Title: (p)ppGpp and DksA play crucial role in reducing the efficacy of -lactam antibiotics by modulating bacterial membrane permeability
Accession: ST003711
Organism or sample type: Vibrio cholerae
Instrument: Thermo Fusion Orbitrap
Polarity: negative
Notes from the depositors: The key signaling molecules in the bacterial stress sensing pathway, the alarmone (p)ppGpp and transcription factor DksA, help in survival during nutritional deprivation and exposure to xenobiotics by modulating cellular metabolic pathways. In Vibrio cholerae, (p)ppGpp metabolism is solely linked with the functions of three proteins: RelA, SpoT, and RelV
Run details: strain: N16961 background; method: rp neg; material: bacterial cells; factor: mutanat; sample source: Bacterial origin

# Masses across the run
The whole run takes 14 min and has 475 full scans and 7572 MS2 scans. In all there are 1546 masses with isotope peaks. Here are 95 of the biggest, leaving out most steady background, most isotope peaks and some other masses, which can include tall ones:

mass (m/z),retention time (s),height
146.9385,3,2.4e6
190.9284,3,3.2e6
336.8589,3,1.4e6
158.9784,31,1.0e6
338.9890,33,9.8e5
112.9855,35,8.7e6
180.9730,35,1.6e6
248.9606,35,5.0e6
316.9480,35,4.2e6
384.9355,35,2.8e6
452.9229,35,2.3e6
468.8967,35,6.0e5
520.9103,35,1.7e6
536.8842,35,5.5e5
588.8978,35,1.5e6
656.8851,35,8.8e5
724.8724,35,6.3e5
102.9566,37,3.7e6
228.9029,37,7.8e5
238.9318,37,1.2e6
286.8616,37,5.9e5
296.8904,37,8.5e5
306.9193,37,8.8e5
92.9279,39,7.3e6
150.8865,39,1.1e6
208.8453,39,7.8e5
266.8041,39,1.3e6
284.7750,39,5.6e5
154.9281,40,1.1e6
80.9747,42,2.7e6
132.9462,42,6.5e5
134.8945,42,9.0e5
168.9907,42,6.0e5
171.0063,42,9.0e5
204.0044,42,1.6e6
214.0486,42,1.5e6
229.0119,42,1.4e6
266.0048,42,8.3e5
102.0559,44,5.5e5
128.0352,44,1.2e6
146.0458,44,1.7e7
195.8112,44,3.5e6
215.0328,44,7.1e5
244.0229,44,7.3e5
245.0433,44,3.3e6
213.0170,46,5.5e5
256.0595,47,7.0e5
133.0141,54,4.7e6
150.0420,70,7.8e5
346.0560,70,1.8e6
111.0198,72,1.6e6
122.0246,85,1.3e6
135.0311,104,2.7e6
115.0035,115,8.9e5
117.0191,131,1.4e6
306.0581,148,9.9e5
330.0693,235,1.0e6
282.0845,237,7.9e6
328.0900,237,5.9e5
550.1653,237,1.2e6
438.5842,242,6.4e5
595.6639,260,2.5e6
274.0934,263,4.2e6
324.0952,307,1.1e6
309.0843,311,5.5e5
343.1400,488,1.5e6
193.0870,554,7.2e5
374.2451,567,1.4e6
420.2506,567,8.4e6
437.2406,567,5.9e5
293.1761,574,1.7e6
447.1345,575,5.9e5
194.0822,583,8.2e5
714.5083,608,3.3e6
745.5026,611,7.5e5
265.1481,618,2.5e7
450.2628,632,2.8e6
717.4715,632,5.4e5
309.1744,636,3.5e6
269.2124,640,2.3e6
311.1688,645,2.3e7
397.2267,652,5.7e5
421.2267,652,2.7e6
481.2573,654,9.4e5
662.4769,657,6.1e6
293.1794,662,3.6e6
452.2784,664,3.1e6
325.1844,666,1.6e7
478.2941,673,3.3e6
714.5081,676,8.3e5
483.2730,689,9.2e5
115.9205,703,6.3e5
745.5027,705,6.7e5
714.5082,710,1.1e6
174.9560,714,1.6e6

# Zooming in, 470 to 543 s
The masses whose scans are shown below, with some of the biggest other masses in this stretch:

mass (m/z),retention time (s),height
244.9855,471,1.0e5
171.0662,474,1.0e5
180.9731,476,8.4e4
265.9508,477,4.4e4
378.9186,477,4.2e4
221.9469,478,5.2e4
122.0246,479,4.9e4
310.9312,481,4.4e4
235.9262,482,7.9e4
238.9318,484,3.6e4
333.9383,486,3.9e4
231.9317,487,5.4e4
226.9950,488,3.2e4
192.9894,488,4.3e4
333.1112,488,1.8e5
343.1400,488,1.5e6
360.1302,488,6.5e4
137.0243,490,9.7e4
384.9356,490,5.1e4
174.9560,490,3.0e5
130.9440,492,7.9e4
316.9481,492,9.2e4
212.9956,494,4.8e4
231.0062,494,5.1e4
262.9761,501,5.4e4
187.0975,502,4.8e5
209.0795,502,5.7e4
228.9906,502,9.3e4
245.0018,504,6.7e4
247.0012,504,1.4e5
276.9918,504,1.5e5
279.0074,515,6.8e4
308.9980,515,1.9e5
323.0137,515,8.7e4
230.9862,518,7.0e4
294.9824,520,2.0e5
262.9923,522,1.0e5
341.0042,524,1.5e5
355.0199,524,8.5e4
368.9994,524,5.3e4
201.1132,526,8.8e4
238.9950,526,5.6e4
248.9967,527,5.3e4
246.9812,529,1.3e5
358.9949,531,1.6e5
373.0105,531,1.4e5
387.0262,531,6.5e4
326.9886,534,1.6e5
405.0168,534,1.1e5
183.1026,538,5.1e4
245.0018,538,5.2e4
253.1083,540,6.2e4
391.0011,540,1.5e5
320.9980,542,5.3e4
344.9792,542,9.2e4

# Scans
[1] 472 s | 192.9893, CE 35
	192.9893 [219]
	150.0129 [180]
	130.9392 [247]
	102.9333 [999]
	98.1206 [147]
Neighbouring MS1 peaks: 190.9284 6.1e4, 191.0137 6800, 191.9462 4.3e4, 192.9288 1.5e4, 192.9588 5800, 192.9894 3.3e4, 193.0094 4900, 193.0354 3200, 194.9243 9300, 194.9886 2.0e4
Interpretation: Reads as inorganic or metal-containing ion. Confidence 0.80.

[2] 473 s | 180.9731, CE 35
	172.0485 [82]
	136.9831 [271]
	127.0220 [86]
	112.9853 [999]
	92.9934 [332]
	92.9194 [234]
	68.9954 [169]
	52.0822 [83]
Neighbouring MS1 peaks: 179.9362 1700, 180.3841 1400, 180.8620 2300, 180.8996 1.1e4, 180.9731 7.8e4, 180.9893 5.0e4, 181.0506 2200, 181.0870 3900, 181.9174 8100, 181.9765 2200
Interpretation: [M-H+HCOONa]- of C2HF3O2, probably Trifluoroacetic acid, O=C(O)C(F)(F)F. Confidence 0.74. Likely class: Carboxylic acids and derivatives. This ion alone may not settle the call.
Peaks: 68.9954 CF3-; 112.9853 C2F3O2- loss of CHNaO2; 136.9831 C2HF3NaO2- loss of CO2

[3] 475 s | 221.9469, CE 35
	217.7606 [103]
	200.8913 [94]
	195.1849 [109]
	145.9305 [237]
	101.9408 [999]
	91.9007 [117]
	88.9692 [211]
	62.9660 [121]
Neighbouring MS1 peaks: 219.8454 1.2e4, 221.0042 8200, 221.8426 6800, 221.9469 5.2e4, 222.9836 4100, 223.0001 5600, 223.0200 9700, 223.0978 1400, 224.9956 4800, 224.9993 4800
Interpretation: Reads as metal adduct ion. Confidence 0.60.

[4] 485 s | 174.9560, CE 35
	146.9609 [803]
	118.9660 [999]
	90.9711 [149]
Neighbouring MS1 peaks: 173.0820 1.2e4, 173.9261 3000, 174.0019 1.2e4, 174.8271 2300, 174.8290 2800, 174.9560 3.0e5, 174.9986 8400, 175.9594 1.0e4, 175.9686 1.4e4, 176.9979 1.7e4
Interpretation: Probably not a sample metabolite as such: calcium adduct ion, CaC3H3O6-. Confidence 0.89.

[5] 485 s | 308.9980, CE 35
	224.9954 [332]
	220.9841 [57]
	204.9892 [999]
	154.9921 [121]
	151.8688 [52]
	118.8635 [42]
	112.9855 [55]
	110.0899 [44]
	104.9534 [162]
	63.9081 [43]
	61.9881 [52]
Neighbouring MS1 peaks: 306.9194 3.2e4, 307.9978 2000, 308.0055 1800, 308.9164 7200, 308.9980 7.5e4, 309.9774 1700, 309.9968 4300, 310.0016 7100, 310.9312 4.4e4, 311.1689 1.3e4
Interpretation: Ion C7H5F7NaO4-, likely [M-H+HCOONa]- of C6H5F7O2; structure open. This ion alone may not settle the call. Confidence 0.73.
Peaks: 224.9954 C6H3F5NaO2- loss of CH2F2O2

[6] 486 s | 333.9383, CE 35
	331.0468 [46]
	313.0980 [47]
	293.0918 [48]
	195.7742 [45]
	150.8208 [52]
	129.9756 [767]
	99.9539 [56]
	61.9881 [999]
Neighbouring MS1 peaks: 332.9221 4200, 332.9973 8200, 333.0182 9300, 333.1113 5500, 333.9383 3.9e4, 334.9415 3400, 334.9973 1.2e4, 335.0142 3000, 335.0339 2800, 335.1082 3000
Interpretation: Probably not a sample metabolite as such: salt cluster ion, C4NO7F6Na2-. This scan alone may not settle the call. Confidence 0.95.

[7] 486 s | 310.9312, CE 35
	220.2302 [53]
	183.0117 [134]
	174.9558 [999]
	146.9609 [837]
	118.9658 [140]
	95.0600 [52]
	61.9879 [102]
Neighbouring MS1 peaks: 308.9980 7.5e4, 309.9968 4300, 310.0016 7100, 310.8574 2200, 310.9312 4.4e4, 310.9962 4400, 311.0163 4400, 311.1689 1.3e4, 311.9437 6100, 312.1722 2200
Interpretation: Reads as inorganic or metal-containing ion. Confidence 0.80.

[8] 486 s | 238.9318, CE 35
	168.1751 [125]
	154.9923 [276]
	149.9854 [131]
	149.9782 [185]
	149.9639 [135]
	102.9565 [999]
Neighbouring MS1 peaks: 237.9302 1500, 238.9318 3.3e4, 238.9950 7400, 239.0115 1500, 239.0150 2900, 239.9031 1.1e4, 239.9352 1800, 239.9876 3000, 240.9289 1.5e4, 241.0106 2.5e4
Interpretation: Reads as inorganic or metal-containing ion. Confidence 0.80.

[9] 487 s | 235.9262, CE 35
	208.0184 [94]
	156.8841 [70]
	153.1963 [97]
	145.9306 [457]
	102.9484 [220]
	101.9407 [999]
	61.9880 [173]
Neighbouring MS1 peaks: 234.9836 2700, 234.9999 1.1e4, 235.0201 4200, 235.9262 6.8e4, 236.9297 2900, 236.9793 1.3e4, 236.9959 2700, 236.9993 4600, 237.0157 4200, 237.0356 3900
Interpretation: Reads as inorganic or metal-containing ion. Confidence 0.80.

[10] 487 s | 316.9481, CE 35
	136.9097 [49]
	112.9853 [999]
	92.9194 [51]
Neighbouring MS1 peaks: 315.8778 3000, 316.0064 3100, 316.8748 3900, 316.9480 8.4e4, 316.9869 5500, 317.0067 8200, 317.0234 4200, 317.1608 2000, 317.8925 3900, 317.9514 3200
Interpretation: Reads as inorganic or metal-containing ion. Confidence 0.80.

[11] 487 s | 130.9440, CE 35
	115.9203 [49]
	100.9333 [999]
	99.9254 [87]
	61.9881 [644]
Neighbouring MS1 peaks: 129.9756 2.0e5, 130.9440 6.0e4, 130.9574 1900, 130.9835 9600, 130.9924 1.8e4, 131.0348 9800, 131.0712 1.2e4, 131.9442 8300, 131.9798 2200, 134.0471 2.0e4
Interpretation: Reads as inorganic or metal-containing ion. Confidence 0.80.

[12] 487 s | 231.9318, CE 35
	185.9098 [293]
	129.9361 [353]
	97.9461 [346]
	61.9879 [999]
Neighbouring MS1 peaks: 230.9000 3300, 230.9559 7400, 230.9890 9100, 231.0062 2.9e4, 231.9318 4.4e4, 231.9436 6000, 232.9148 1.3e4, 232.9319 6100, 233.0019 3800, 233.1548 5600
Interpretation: Reads as inorganic or metal-containing ion. Confidence 0.65.

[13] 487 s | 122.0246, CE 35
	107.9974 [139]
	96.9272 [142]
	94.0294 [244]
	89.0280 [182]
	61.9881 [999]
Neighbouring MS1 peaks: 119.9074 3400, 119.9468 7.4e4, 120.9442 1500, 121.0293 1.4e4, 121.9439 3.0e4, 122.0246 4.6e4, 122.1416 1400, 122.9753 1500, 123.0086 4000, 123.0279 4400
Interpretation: Tentative composition C6H4NO2-. Much of the strong signal is not assigned to this ion.

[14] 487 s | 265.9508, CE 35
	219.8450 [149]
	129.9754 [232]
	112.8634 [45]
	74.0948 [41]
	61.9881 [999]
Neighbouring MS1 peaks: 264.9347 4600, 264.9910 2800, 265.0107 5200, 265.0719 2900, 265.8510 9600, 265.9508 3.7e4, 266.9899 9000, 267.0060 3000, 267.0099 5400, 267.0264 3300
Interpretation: Probably not a sample metabolite as such: salt cluster ion, C3H3NO9Na3-. Confidence 0.97.

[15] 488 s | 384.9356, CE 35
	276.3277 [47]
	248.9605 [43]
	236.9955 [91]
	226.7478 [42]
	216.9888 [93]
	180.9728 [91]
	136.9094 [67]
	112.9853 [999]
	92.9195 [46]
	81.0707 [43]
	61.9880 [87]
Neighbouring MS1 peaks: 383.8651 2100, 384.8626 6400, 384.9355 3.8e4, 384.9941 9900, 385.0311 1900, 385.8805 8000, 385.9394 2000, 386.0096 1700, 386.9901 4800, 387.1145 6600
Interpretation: Probably not a sample metabolite as such: salt cluster ion, C6O6F9Na2-. Confidence 0.94.

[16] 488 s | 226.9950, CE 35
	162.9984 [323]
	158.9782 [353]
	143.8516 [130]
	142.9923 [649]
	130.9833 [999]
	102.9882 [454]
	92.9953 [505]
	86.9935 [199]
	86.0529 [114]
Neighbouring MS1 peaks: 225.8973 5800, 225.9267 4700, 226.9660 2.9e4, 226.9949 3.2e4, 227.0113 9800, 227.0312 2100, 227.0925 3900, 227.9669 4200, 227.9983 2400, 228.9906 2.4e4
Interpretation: Tentative composition C5H2F7O2-. The call may need more than this one scan. Much of the strong signal is not assigned to this ion. The spectrum may be mixed.

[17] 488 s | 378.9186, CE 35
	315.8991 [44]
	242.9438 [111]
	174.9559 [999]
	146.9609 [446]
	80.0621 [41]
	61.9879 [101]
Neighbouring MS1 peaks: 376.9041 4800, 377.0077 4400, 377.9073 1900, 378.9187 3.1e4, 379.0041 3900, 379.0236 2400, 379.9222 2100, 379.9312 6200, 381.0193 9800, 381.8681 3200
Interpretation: Reads as inorganic or metal-containing ion. Confidence 0.80.

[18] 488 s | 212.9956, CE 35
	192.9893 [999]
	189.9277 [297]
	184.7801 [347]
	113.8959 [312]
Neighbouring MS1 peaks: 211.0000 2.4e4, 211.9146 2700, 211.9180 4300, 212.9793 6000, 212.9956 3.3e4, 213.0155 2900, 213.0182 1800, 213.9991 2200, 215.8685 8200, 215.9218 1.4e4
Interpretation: Reads as inorganic or metal-containing ion. Confidence 0.65.

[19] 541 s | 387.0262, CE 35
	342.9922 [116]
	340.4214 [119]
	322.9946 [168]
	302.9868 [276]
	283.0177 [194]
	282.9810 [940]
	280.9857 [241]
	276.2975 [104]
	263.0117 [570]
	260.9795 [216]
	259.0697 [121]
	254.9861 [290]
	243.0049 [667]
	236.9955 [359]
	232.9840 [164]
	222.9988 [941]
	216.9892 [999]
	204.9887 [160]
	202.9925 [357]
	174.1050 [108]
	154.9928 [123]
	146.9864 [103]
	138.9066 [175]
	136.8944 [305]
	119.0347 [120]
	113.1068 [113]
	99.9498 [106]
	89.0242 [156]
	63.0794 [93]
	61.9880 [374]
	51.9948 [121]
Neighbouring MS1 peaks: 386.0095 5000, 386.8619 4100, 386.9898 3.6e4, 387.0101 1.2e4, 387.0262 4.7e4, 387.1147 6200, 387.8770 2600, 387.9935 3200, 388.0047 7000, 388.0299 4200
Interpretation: No confident match or formula. The spectrum may be mixed.

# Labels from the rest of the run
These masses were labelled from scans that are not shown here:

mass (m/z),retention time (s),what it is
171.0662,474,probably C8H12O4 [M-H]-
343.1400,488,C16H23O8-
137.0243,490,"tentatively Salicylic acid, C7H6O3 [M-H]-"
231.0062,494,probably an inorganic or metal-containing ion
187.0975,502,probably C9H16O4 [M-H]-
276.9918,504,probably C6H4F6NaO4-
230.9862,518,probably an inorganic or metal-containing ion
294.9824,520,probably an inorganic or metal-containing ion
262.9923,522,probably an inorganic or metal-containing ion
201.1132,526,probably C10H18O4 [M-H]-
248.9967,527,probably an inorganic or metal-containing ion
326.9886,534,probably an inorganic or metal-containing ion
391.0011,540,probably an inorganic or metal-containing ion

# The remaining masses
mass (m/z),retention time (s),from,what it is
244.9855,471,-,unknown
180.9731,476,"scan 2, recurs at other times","likely Trifluoroacetic acid, C2HF3O2 [M-H+HCOONa]-, usually a lab contaminant (perhaps background, or a peak's tail)"
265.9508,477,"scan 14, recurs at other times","probably a salt cluster ion (perhaps background, or a peak's tail)"
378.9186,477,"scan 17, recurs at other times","probably an inorganic or metal-containing ion (perhaps background, or a peak's tail)"
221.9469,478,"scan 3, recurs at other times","probably a metal adduct ion (perhaps background, or a peak's tail)"
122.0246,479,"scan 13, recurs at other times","tentatively C6H4NO2- (the spectrum may be mixed) (perhaps background, or a peak's tail)"
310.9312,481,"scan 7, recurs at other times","probably an inorganic or metal-containing ion (perhaps background, or a peak's tail)"
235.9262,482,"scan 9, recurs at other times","probably an inorganic or metal-containing ion (perhaps background, or a peak's tail)"
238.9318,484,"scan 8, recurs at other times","probably an inorganic or metal-containing ion (perhaps background, or a peak's tail)"
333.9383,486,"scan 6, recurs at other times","probably a salt cluster ion (perhaps background, or a peak's tail)"
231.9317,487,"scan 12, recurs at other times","probably an inorganic or metal-containing ion (perhaps background, or a peak's tail)"
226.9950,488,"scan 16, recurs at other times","tentatively C5H2F7O2- (the spectrum may be mixed) (perhaps background, or a peak's tail)"
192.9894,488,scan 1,probably an inorganic or metal-containing ion
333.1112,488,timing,probably [M+Cl]- of the molecule that gives 343.1400 (C15H22O6)
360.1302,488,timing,probably [M+NO3]- of the molecule that gives 343.1400 (C15H22O6)
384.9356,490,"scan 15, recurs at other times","probably a salt cluster ion (perhaps background, or a peak's tail)"
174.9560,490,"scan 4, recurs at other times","probably a calcium adduct ion (perhaps background, or a peak's tail)"
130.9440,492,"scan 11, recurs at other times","probably an inorganic or metal-containing ion (perhaps background, or a peak's tail)"
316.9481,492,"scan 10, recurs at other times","probably an inorganic or metal-containing ion (perhaps background, or a peak's tail)"
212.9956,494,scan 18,probably an inorganic or metal-containing ion
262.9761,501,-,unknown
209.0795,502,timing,probably [M+Na-2H]- of the molecule that gives 187.0975 (C9H16O4)
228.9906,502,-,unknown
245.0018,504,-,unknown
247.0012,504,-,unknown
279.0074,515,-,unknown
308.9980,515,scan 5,probably C6H5F7O2 [M-H+HCOONa]-
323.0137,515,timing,probably [M-H+CH3COONa]- of the molecule that gives 308.9980 (C6H5F7O2)
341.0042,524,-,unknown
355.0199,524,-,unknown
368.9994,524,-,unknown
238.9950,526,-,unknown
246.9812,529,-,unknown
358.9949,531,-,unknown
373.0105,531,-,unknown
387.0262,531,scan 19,unknown
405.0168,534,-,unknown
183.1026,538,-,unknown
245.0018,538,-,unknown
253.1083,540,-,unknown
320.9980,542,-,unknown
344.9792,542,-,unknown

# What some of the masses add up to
- At 488 s, 3 masses probably come from one molecule, C15H22O6: 343.1400 [M+HCOO]-, 333.1112 [M+Cl]- and 360.1302 [M+NO3]-.
- At 502 s, 2 masses probably come from one molecule, C9H16O4: 187.0975 [M-H]- and 209.0795 [M+Na-2H]-.
- At 515 s, 2 masses probably come from one molecule, C6H5F7O2: 308.9980 [M-H+HCOONa]- and 323.0137 [M-H+CH3COONa]-.